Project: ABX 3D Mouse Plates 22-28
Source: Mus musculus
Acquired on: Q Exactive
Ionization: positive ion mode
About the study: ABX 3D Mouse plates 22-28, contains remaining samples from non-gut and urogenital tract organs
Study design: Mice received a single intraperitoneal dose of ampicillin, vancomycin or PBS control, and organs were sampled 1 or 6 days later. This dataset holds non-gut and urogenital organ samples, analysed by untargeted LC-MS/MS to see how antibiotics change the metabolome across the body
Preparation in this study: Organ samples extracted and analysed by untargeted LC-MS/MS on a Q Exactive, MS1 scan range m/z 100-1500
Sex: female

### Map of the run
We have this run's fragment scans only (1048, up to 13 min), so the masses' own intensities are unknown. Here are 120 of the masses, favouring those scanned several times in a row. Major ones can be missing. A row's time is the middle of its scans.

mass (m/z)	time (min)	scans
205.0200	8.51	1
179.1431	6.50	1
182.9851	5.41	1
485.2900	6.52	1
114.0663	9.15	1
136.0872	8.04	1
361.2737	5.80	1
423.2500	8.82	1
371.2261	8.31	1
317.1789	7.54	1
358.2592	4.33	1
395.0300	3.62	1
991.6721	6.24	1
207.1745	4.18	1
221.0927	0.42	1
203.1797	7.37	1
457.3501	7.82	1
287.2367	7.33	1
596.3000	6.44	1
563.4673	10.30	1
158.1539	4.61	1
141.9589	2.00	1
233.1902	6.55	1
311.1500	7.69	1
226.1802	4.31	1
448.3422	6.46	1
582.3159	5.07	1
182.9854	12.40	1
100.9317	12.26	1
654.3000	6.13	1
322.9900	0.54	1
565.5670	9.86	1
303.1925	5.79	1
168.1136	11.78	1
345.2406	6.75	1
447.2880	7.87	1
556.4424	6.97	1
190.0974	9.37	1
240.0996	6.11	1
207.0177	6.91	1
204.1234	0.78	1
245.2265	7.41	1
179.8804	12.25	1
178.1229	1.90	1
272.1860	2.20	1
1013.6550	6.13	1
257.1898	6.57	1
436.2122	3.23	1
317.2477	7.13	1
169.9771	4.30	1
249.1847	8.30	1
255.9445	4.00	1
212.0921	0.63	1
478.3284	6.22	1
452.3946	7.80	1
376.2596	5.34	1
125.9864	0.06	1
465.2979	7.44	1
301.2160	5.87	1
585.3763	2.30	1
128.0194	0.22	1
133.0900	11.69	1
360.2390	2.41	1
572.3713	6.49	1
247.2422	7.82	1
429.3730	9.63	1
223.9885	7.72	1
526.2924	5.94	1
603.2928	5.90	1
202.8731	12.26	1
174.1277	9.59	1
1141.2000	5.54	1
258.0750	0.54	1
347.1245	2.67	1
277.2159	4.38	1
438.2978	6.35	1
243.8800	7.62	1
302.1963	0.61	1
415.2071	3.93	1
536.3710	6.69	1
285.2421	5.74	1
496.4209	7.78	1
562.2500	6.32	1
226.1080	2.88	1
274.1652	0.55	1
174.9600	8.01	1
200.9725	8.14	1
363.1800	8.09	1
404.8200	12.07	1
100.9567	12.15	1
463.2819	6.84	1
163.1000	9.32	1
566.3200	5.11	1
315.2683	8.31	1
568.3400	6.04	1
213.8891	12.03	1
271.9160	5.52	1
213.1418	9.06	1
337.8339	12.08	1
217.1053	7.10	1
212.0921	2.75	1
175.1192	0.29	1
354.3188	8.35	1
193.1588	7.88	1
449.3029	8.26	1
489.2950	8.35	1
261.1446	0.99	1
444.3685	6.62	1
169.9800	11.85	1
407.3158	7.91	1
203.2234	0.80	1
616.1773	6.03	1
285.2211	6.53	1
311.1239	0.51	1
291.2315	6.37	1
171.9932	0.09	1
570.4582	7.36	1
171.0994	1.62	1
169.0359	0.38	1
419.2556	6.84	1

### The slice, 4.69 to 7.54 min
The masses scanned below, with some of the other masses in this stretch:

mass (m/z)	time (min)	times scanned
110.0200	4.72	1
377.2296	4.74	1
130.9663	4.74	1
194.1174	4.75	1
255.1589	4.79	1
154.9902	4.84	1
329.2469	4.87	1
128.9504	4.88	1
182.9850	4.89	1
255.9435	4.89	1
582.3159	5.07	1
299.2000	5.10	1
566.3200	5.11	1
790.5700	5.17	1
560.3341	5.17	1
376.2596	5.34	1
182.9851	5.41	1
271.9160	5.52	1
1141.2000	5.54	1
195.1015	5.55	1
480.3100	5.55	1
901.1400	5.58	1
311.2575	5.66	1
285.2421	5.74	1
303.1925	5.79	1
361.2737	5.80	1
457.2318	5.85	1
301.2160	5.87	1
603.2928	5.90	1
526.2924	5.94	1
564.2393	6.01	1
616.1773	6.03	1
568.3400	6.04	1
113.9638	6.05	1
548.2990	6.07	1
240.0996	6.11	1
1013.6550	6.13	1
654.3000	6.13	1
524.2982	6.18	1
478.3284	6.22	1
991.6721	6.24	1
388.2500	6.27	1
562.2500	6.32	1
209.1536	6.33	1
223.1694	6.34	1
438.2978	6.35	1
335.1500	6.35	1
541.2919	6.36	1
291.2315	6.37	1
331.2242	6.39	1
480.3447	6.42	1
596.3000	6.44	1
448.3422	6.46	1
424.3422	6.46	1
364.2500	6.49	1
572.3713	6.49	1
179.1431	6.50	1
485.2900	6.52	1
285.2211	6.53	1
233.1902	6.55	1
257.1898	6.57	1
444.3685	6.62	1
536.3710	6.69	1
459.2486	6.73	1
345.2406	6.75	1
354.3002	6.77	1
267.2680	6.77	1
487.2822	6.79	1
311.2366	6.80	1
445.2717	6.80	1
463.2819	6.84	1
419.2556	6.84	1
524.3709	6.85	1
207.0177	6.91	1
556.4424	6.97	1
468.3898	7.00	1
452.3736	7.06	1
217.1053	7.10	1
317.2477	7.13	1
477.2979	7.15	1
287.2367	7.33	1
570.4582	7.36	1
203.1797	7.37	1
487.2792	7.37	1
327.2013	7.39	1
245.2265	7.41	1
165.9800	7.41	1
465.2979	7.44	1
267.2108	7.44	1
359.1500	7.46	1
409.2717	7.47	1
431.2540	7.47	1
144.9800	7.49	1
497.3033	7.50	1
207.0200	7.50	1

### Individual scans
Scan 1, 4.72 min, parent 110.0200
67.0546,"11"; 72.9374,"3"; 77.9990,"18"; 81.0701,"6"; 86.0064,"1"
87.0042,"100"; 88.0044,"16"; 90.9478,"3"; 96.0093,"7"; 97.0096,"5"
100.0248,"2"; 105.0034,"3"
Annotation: Reads as inorganic or metal-containing ion. A better scan would help confirm this.

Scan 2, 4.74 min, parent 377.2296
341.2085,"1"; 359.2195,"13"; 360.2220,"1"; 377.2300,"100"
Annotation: Mass differences fit H2O to 359.2195. Tentatively dinoprost, CCCCCC(O)C=CC1C(O)CC(O)C1CC=CCCCC(=O)O (C20H34O5, [M+Na]+). Class: Fatty Acyls.
Possible structures for C20H34O5 [M+Na]+ (probability): dinoprost, CCCCCC(O)C=CC1C(O)CC(O)C1CC=CCCCC(=O)O (68%) | 5-F2c-IsoP, CCCCCC=CCC1C(O)CC(O)C1C=CC(O)CCCC(=O)O (5%) | CCCCCC1C(=O)CC(O)C1C=CC(O)CCCCCCC(=O)O (4%) | CCC(O)C=CC1C(O)CC(O)C1CC=CCCCCCCC(=O)O (4%) | something else (19%)

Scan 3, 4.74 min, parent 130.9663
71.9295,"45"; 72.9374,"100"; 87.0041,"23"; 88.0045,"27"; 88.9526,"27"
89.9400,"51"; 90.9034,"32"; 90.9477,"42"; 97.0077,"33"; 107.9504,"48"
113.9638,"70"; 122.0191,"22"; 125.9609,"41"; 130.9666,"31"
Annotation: Probably not a sample metabolite as such: iron adduct ion, FeC2H5NO2+.

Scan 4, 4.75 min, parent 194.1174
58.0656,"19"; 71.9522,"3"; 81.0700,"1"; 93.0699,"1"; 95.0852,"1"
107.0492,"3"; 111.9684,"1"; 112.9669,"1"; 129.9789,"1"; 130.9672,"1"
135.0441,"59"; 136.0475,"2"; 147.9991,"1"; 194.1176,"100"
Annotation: Mass differences fit C3H9N to 135.0441. Fragments: 135.0441 C8H7O2+, 58.0656 C3H8N+. Tentatively (4-carboxyphenyl)methyl-trimethylazanium, C[N+](C)(C)Cc1ccc(C(=O)O)cc1 (C11H16NO2, [M]+).
Possible structures for C11H16NO2 [M]+ (probability): (4-carboxyphenyl)methyl-trimethylazanium, C[N+](C)(C)Cc1ccc(C(=O)O)cc1 (58%) | (3-carboxyphenyl)methyl-trimethylazanium, C[N+](C)(C)Cc1cccc(C(=O)O)c1 (6%) | something else (36%)

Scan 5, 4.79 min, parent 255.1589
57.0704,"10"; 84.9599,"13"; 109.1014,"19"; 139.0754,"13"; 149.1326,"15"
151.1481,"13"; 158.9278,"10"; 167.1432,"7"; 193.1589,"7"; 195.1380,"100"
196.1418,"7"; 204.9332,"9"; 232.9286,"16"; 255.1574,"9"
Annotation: Mass differences fit C2H4O2 to 195.1380, C6H10O4 to 109.1014. Assigned ions: 195.1380 C12H19O2+, 109.1014 C8H13+. C14H23O4+; most likely C14H22O4 as [M+H]+. No structure assigned.

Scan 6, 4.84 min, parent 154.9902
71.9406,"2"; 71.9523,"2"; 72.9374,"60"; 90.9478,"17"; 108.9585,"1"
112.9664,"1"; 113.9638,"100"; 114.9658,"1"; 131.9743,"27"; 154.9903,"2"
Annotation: Reads as inorganic or metal-containing ion.

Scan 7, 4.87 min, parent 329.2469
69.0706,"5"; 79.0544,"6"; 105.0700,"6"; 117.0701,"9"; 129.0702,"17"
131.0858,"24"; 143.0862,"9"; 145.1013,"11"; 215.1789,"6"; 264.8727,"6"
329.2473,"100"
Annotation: Assigned ions: 145.1013 C11H13+, 143.0862 C11H11+, 131.0858 C10H11+, 129.0702 C10H9+, 117.0701 C9H9+, 105.0700 C8H9+. Ion formula probably C22H33O2+.

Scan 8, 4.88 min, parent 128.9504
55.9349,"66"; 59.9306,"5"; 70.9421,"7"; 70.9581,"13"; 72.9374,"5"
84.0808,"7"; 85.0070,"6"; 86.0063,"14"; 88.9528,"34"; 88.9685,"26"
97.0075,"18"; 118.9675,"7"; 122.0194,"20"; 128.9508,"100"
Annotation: Reads as inorganic or metal-containing ion.

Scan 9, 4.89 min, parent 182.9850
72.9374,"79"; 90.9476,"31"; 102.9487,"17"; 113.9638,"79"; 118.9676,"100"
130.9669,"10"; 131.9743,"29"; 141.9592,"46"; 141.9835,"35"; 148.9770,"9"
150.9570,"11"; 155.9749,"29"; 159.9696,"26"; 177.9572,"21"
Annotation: Reads as inorganic or metal-containing ion.

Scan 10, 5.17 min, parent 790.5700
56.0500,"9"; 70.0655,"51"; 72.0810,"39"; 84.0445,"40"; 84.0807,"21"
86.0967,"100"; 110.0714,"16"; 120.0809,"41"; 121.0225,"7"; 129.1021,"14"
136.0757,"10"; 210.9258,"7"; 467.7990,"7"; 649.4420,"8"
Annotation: Fragments with one fitting formula: 120.0809 C8H10N+, 86.0967 C5H12N+, 84.0445 C4H6NO+, 72.0810 C4H10N+, 70.0655 C4H8N+. Possible markers: 120.0809 (phenylalanine immonium), 86.0967 (leucine or isoleucine immonium), 84.0445 (glutamate or glutamine fragment). No confident formula. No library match.

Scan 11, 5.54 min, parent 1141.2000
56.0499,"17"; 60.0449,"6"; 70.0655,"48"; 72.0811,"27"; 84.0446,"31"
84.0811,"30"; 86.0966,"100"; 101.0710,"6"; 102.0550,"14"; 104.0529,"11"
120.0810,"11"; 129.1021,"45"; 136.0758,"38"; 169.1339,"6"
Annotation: Fragments with one fitting formula: 86.0966 C5H12N+, 84.0811 C5H10N+, 84.0446 C4H6NO+, 72.0811 C4H10N+, 70.0655 C4H8N+. Possible markers: 86.0966 (leucine or isoleucine immonium), 84.0811 (lysine or pipecolate immonium), 84.0446 (glutamate or glutamine fragment). No confident formula. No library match.

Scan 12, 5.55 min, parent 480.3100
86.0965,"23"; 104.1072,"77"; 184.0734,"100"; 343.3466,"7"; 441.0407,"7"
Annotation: Fragments are those of a lysophosphatidylcholine. Mass fits LPC 15:1, C23H46NO7P, as [M+H]+. Double-bond position and branching are not determined.

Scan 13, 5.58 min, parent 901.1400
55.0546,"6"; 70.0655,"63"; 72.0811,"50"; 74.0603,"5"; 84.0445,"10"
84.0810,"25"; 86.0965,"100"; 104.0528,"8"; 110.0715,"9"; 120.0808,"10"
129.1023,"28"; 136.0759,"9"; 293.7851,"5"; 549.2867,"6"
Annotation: Fragments with one fitting formula: 120.0808 C8H10N+, 86.0965 C5H12N+, 84.0810 C5H10N+, 72.0811 C4H10N+, 70.0655 C4H8N+. Possible markers: 86.0965 (leucine or isoleucine immonium), 84.0810 (lysine or pipecolate immonium), 70.0655 (proline immonium). No confident formula. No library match.

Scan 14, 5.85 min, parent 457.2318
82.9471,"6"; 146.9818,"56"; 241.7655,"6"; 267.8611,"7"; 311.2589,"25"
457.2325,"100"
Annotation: Ion formula probably C21H39NaO7P+. This ion alone may not settle the call.

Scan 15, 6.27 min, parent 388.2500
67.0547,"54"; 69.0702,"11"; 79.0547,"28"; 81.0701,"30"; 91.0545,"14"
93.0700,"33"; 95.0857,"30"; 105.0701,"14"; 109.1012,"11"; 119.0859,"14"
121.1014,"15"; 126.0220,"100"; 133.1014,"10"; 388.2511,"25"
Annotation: Assigned product ions: 126.0220 C2H8NO3S+, 95.0857 C7H11+, 93.0700 C7H9+, 81.0701 C6H9+, 79.0547 C6H7+, 67.0547 C5H7+. Probably FA 18:2 amide of taurine, C20H37NO4S, as [M+H]+.

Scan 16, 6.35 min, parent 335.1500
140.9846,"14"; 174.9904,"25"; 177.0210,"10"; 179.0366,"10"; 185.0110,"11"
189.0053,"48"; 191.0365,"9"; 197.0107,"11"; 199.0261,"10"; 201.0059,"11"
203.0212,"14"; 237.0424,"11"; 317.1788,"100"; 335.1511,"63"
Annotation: Probably not a sample metabolite as such: iron adduct ion, FeC15H30NO2Na+.

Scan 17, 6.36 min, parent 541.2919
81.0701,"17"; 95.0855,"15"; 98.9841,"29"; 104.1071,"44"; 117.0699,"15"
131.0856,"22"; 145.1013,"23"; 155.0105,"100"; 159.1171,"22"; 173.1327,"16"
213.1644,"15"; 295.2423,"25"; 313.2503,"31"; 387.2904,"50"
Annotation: Fragments with one fitting formula: 159.1171 C12H15+, 145.1013 C11H13+, 131.0856 C10H11+, 104.1071 C5H14NO+, 81.0701 C6H9+. Possible markers: 104.1071 (choline). No confident formula. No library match.

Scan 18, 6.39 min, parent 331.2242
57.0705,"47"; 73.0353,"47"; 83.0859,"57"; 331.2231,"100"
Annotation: Ion formula C19H32NaO3+; adduct and structure open. This ion alone may not settle the call.

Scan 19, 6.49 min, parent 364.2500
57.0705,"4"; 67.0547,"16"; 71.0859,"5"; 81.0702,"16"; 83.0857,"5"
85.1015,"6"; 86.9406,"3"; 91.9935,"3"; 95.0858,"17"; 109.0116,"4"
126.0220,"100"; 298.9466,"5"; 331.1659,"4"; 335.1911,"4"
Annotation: Fragments: 126.0220 C2H8NO3S+, 95.0858 C7H11+. [M+H]+ of C18H37NO4S. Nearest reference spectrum Tau-C16:0, CCCCCCCCCCCCCCCC(=O)NCCS(=O)(=O)O; the fit is partial, so an isomer is as likely. Chain, branch and double-bond positions are not determined. (Fatty Acyls)

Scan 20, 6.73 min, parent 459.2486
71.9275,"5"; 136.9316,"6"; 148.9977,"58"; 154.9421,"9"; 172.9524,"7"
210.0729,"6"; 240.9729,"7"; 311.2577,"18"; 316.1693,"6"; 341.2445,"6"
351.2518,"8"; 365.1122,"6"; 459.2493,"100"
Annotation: Peaks explained: 341.2445 C16H38O5P+, 148.9977 C2H7NaO4P+. C21H41NaO7P+; most likely C21H41O7P as [M+Na]+. No structure assigned. Class: Glycerophospholipids.
Possible structures for C21H41O7P [M+Na]+ (probability): CCCCCCC=CCCCCCCCC(=O)OCC(O)COP(=O)(O)OCC (in silico) (14%) | CCCCCCC=CCCCCCCCC(=O)OCC(O)COP(=O)(OC)OC (in silico) (4%) | something else (82%)

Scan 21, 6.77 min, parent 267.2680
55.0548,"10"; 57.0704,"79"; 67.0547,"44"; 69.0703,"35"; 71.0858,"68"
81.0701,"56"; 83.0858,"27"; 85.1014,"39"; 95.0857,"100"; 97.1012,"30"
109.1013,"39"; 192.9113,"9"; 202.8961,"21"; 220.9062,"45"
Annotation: Fragments: 95.0857 C7H11+, 57.0704 C4H9+. Ion formula C18H35O+; adduct and structure open. Class: Fatty Acyls.

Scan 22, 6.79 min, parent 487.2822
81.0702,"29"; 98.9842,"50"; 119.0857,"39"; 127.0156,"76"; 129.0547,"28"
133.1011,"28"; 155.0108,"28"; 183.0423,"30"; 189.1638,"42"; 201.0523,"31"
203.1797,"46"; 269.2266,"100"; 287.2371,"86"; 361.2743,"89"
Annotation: Assigned ions: 361.2743 C23H37O3+, 287.2371 C20H31O+, 269.2266 C20H29+. C25H44O7P+; most likely C25H43O7P as [M+H]+. No structure assigned. Class: Glycerophospholipids.
Possible structures for C25H43O7P [M+H]+ (probability): CCCCCC=CCC=CCC=CCC=CCCCC(=O)OCC(O)COP(=O)(O)OCC (in silico) (17%) | CCCCCC=CCC=CCC=CCC=CCCCC(=O)OC(CO)COP(=O)(O)OCC (in silico) (4%) | something else (79%)

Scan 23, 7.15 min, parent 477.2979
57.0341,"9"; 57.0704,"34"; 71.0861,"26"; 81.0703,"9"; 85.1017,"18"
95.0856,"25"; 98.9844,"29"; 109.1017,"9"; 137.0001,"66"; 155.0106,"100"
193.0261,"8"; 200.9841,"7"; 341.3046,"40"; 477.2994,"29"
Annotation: Ion formula C24H46O7P+; adduct and structure open. This ion alone may not settle the call.

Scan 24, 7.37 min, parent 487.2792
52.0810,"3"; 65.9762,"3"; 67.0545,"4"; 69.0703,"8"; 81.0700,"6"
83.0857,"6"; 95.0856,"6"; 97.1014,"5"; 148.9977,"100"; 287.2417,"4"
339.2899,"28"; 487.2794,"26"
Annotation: Tentatively CCCCCCCCC=CCCCCCCCC(=O)OCC(O)COP(=O)(O)OCC or a related isomer (C23H45O7P, [M+Na]+). Class: Glycerophospholipids.
Possible structures for C23H45O7P [M+Na]+ (probability): CCCCCCCCC=CCCCCCCCC(=O)OCC(O)COP(=O)(O)OCC (42%) | CCCCCCCCC=CCCCCCCCC(=O)OCC(O)COP(=O)(OC)OC (12%) | CCCCCCCCC=CCCCCCCCC(=O)OC(CO)COP(=O)(O)OCC (in silico) (3%) | something else (43%)

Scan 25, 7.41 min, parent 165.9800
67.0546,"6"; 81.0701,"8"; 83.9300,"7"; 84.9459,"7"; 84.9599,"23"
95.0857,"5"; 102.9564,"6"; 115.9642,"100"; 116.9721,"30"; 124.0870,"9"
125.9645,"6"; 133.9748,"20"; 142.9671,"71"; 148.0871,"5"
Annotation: Reads as inorganic or metal-containing ion.

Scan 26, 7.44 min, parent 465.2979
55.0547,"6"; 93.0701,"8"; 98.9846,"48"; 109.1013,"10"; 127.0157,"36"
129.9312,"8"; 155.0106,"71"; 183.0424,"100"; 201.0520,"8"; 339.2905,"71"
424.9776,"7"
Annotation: Elutes with scan 24, and together they fit one molecule, C23H45O7P, as [M+Na]+ there and [M+H]+ here. That would make the ion C23H46O7P+.
Possible structures for C23H45O7P [M+H]+ (probability): CCCCCCCCC=CCCCCCCCC(=O)OCC(O)COP(=O)(O)OCC (51%) | CCCCCCCCC=CCCCCCCCC(=O)OCC(O)COP(=O)(OC)OC (10%) | something else (39%)

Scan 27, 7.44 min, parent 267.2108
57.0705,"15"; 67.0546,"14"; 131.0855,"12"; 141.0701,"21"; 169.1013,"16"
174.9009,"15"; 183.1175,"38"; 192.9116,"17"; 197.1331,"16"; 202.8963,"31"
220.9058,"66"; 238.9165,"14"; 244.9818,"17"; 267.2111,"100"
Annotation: Fragment formulas: 183.1175 C14H15+, 169.1013 C13H13+, 141.0701 C11H9+. Ion formula probably C20H27+.

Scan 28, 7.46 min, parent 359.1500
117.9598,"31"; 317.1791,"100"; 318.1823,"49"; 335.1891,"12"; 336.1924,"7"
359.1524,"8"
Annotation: Ion formula probably C20H23O6+. May be an in-source fragment. Some main peaks are unassigned, so the spectrum may be mixed.

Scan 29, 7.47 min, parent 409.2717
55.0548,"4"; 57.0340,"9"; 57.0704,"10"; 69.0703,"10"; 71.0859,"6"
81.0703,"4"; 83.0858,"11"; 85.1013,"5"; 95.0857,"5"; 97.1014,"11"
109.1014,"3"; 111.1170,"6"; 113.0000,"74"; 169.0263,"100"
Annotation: Assigned ions: 169.0263 C4H10O5P+, 113.0000 CH6O4P+, 97.1014 C7H13+, 83.0858 C6H11+, 69.0703 C5H9+, 57.0704 C4H9+. C20H42O6P+; most likely C20H41O6P as [M+H]+. No structure assigned.
Possible structures for C20H41O6P [M+H]+ (probability): CCCCCCCCCCCCCCCC1OCC(COP(=O)(O)OC)O1 (in silico) (19%) | something else (81%)

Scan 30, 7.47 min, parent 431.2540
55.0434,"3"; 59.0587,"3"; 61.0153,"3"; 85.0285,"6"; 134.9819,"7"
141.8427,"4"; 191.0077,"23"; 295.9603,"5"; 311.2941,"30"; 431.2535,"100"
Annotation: Elutes with scan 29, and together they fit one molecule, C20H41O6P, as [M+H]+ there and [M+Na]+ here. That would make the ion C20H41NaO6P+.

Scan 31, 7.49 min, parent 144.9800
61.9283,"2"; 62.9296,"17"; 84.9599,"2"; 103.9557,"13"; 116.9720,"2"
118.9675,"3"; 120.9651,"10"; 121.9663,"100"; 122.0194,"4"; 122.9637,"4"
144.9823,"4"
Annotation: Reads as inorganic or metal-containing ion.

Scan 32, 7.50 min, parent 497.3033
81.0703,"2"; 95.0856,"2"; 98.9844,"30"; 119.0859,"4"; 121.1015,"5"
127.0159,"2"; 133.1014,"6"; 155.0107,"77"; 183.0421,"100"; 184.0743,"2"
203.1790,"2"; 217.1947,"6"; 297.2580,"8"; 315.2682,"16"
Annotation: Fragments with one fitting formula: 133.1014 C10H13+. Tentative formulas, best first: C27H46O6P+ 0.48. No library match.

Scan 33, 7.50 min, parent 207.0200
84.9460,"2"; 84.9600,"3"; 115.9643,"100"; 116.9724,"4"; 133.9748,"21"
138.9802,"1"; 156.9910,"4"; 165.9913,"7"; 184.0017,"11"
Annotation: Reads as inorganic or metal-containing ion. A better scan would help confirm this.

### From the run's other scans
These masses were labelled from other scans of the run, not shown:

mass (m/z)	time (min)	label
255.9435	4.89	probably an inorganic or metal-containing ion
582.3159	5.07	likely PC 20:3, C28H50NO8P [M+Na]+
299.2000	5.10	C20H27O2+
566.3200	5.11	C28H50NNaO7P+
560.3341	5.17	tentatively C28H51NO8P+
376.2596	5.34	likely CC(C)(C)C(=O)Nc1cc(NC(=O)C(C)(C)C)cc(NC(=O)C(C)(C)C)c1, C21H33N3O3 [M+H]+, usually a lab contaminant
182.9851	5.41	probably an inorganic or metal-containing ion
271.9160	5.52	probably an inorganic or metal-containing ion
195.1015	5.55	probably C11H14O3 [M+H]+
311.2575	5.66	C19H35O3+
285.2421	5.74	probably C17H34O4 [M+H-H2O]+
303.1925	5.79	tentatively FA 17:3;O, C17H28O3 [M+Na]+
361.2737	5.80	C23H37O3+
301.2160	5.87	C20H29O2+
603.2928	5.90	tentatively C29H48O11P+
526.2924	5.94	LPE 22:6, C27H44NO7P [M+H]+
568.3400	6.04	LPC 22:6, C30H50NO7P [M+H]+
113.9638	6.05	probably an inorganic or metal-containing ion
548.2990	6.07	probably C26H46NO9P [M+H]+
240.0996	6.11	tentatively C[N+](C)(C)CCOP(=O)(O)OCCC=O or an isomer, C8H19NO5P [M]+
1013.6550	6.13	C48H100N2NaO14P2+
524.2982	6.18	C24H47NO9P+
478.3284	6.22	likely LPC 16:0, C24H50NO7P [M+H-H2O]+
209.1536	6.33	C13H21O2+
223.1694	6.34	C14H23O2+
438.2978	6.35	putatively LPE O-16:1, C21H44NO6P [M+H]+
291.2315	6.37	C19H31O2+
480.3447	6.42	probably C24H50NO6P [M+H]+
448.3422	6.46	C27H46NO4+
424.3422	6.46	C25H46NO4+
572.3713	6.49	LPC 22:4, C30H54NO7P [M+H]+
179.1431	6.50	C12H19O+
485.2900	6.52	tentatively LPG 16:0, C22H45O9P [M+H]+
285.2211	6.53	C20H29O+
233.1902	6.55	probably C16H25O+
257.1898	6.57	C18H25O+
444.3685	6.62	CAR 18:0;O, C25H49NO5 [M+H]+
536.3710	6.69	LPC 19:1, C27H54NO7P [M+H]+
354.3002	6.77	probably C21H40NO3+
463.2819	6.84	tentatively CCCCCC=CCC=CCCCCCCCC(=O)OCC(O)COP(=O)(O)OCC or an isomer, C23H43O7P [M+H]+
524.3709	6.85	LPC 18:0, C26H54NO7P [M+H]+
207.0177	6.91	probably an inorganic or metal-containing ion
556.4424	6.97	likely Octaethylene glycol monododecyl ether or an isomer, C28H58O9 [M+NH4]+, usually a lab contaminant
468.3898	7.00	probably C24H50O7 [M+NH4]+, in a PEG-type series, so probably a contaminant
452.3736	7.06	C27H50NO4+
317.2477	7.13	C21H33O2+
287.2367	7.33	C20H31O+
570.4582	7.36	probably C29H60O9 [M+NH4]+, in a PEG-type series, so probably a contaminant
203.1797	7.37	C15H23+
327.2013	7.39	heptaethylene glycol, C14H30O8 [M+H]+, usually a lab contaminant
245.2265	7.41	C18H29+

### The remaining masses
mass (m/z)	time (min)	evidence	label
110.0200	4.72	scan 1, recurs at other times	probably an inorganic or metal-containing ion (perhaps background, or a peak's tail)
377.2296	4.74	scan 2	tentatively dinoprost, C20H34O5 [M+Na]+
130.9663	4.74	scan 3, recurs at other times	probably an iron adduct ion (perhaps background, or a peak's tail)
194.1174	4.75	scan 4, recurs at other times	tentatively (4-carboxyphenyl)methyl-trimethylazanium, C11H16NO2 [M]+, usually a lab contaminant (perhaps background, or a peak's tail)
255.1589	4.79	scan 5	probably C14H22O4 [M+H]+
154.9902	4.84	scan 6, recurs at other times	probably an inorganic or metal-containing ion (perhaps background, or a peak's tail)
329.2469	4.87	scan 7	tentatively C22H33O2+
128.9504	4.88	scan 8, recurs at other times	probably an inorganic or metal-containing ion (perhaps background, or a peak's tail)
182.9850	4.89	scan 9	probably an inorganic or metal-containing ion
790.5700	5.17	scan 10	no label
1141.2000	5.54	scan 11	no label
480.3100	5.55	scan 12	LPC 15:1, C23H46NO7P [M+H]+
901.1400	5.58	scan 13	no label
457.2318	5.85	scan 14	tentatively C21H39NaO7P+
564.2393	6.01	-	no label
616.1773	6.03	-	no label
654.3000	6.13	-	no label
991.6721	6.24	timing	probably [2M+H]+ of the molecule that gives 478.3284 (likely LPC 16:0)
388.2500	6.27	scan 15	likely FA 18:2 amide of taurine, C20H37NO4S [M+H]+
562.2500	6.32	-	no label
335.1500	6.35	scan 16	probably an iron adduct ion
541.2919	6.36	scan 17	no label
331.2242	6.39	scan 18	probably C19H32NaO3+
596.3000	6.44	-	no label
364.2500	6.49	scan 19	tentatively Tau-C16:0 or an isomer, C18H37NO4S [M+H]+
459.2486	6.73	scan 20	probably C21H41O7P [M+Na]+
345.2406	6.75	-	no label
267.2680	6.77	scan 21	C18H35O+
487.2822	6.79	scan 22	probably C25H43O7P [M+H]+
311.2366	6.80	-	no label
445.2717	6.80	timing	probably [M+H-H2O]+ of the molecule that gives 463.2819 (tentatively CCCCCC=CCC=CCCCCCCCC(=O)OCC(O)COP(=O)(O)OCC or an isomer)
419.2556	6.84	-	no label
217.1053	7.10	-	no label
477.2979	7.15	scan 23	probably C24H46O7P+
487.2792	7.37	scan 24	tentatively CCCCCCCCC=CCCCCCCCC(=O)OCC(O)COP(=O)(O)OCC or an isomer, C23H45O7P [M+Na]+
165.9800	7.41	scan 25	probably an inorganic or metal-containing ion
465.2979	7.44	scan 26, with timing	probably [M+H]+ of the molecule that gives 487.2792 (tentatively CCCCCCCCC=CCCCCCCCC(=O)OCC(O)COP(=O)(O)OCC or an isomer)
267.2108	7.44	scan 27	tentatively C20H27+
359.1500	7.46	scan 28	tentatively C20H23O6+ (the spectrum may be mixed)
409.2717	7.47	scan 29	probably C20H41O6P [M+H]+
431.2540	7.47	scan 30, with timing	probably [M+Na]+ of the molecule that gives 409.2717 (C20H41O6P)
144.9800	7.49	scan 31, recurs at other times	probably an inorganic or metal-containing ion (perhaps background, or a peak's tail)
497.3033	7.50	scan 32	no label
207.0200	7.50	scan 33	probably an inorganic or metal-containing ion

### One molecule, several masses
- At 6.22 min, 2 masses probably come from one molecule, likely LPC 16:0 (C24H50NO7P): 478.3284 [M+H-H2O]+ and 991.6721 [2M+H]+.
- At 6.84 min, 2 masses probably come from one molecule, tentatively CCCCCC=CCC=CCCCCCCCC(=O)OCC(O)COP(=O)(O)OCC or an isomer (C23H43O7P): 463.2819 [M+H]+ and 445.2717 [M+H-H2O]+.
- At 7.37 min, 2 masses probably come from one molecule, tentatively CCCCCCCCC=CCCCCCCCC(=O)OCC(O)COP(=O)(O)OCC or an isomer (C23H45O7P): 487.2792 [M+Na]+ and 465.2979 [M+H]+.
- At 7.47 min, 2 masses probably come from one molecule, C20H41O6P: 409.2717 [M+H]+ and 431.2540 [M+Na]+.